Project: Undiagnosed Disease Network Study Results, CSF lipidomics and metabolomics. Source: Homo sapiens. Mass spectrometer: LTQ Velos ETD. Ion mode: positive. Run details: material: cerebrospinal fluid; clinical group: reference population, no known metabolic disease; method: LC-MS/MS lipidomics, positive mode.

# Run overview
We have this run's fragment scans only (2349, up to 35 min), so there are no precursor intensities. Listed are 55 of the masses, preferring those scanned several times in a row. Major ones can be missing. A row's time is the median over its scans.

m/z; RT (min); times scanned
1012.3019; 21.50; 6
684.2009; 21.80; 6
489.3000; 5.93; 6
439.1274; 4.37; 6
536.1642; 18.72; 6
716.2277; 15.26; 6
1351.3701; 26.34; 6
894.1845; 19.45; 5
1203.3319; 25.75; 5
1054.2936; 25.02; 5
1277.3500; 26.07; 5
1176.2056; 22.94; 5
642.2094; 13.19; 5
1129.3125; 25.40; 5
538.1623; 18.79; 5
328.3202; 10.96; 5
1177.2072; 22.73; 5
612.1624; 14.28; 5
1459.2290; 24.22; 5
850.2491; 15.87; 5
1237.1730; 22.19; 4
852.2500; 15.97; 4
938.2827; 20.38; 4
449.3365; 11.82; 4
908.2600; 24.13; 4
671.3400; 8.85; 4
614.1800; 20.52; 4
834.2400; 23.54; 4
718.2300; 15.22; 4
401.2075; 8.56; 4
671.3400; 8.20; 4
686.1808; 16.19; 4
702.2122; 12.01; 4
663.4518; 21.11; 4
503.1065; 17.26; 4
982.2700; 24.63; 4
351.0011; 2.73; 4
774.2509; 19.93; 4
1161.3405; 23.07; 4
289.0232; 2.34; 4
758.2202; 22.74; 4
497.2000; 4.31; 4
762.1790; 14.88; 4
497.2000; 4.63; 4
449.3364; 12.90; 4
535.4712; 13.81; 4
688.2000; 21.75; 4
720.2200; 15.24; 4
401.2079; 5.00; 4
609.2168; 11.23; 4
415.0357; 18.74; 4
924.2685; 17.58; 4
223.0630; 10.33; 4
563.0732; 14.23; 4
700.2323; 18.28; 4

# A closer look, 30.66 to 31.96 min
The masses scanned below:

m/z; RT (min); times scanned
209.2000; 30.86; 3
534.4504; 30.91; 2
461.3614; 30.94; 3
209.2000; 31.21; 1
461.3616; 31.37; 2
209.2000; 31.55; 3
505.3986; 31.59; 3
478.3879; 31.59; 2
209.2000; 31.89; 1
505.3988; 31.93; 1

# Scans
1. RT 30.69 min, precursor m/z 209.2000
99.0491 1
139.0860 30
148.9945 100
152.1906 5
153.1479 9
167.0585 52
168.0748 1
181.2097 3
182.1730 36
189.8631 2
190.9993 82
Likely siloxane background ion. This scan alone may not settle the call.

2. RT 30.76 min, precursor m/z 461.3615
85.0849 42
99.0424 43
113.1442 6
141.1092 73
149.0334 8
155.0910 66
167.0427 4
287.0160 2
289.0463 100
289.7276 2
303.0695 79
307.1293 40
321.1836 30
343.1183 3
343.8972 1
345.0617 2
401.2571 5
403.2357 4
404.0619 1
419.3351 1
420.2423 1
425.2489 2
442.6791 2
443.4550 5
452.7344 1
Tentative composition C29H49O4+. The call may need more than this one scan. Some main peaks are unassigned, so the spectrum may be mixed.

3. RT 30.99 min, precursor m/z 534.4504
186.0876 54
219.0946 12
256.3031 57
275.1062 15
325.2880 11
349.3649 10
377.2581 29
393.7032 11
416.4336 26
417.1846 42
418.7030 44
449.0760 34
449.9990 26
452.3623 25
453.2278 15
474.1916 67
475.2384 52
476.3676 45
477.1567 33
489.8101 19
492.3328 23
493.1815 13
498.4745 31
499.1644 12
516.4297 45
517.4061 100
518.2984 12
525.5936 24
Tentative composition C33H60NO4+. This scan alone may not settle the call. Some main peaks are unassigned, so the spectrum may be mixed.

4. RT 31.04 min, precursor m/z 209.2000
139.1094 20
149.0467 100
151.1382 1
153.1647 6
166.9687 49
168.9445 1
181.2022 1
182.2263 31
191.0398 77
Likely siloxane background ion. This scan alone may not settle the call.

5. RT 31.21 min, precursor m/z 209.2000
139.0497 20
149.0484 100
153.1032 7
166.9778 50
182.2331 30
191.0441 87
Likely siloxane background ion. This scan alone may not settle the call.

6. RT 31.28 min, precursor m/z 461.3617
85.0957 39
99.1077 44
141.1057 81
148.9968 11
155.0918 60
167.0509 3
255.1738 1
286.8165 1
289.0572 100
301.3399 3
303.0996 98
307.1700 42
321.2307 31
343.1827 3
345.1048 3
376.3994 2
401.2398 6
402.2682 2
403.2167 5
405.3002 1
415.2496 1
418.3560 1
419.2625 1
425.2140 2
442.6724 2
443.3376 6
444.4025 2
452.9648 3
Tentative composition C29H49O4+. Another ion of the same compound would help confirm this. Some main peaks are unassigned, so the spectrum may be mixed.

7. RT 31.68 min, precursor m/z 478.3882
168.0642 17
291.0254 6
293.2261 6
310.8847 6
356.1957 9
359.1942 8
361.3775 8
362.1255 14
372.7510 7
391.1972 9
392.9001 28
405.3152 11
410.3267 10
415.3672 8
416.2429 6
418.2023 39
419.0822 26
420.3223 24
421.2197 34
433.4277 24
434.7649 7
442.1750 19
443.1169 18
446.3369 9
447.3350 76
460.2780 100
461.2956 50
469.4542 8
Tentative composition C29H52NO4+. This scan alone may not settle the call. Some main peaks are unassigned, so the spectrum may be mixed.

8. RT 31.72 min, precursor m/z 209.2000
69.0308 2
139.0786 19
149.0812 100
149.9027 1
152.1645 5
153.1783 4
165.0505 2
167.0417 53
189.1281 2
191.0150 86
Tentative composition C13H25N2+. This scan alone may not settle the call. Some main peaks are unassigned, so the spectrum may be mixed.

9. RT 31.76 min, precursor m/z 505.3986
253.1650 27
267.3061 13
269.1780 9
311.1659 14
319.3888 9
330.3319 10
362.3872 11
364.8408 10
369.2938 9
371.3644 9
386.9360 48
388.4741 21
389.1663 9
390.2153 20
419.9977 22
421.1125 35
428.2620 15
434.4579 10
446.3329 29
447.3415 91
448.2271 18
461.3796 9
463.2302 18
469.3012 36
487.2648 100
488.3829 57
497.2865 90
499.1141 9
Tentative composition C30H53N2O4+. This scan alone may not settle the call. Some main peaks are unassigned, so the spectrum may be mixed.

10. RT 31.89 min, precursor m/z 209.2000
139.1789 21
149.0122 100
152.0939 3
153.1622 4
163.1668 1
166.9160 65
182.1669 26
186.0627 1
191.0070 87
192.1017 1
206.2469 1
Tentative composition C13H25N2+. This scan alone may not settle the call. Some main peaks are unassigned, so the spectrum may be mixed.

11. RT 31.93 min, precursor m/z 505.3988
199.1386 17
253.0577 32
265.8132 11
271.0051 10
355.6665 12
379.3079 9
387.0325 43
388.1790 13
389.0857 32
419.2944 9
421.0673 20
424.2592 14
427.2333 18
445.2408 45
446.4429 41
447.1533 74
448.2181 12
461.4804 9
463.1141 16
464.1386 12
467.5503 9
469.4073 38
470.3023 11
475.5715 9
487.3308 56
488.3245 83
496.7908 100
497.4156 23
Tentative composition C30H53N2O4+. This scan alone may not settle the call. Some main peaks are unassigned, so the spectrum may be mixed.

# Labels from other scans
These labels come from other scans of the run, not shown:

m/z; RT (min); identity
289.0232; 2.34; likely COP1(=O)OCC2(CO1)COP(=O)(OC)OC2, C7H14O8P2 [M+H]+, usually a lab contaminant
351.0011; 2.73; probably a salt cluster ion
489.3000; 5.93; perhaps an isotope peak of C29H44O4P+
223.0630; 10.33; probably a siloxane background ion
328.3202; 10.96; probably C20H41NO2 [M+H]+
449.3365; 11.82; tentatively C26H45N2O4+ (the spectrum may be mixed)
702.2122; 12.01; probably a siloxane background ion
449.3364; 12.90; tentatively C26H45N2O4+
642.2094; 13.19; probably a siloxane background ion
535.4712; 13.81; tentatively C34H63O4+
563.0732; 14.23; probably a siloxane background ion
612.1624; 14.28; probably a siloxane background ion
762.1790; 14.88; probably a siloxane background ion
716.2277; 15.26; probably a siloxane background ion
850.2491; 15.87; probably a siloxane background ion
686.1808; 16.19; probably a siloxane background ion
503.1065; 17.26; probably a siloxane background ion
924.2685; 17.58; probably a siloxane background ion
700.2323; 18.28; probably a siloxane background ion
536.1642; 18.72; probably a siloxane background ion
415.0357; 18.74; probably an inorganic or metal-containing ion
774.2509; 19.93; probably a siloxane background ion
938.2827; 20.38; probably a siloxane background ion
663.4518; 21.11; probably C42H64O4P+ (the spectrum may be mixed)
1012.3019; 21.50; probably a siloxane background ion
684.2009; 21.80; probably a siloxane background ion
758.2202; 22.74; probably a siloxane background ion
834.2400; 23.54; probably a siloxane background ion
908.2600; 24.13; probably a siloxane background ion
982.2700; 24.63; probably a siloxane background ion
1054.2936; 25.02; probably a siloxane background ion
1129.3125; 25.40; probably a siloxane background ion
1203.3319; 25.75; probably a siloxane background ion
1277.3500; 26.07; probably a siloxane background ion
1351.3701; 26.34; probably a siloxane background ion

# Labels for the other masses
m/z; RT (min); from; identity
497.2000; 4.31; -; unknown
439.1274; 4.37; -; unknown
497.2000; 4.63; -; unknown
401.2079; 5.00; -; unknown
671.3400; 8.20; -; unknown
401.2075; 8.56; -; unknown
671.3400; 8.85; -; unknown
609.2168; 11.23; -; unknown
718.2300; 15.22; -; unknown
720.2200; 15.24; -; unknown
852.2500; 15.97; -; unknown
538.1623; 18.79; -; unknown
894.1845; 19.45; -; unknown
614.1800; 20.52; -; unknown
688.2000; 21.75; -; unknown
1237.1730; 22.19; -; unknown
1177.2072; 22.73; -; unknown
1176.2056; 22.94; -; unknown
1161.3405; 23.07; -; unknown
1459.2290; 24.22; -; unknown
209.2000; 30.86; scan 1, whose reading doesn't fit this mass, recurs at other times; unknown (perhaps background, or a peak's tail)
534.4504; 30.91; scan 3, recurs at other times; tentatively C33H60NO4+ (the spectrum may be mixed) (perhaps background, or a peak's tail)
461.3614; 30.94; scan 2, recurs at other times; tentatively C29H49O4+ (the spectrum may be mixed) (perhaps background, or a peak's tail)
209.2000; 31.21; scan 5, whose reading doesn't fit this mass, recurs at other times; unknown (perhaps background, or a peak's tail)
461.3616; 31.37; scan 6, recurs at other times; tentatively C29H49O4+ (the spectrum may be mixed) (perhaps background, or a peak's tail)
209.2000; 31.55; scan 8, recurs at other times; tentatively C13H25N2+ (the spectrum may be mixed) (perhaps background, or a peak's tail)
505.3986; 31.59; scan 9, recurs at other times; tentatively C30H53N2O4+ (the spectrum may be mixed) (perhaps background, or a peak's tail)
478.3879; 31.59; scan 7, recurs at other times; tentatively C29H52NO4+ (the spectrum may be mixed) (perhaps background, or a peak's tail)
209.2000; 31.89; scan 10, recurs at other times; tentatively C13H25N2+ (the spectrum may be mixed) (perhaps background, or a peak's tail)
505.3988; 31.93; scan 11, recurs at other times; tentatively C30H53N2O4+ (the spectrum may be mixed) (perhaps background, or a peak's tail)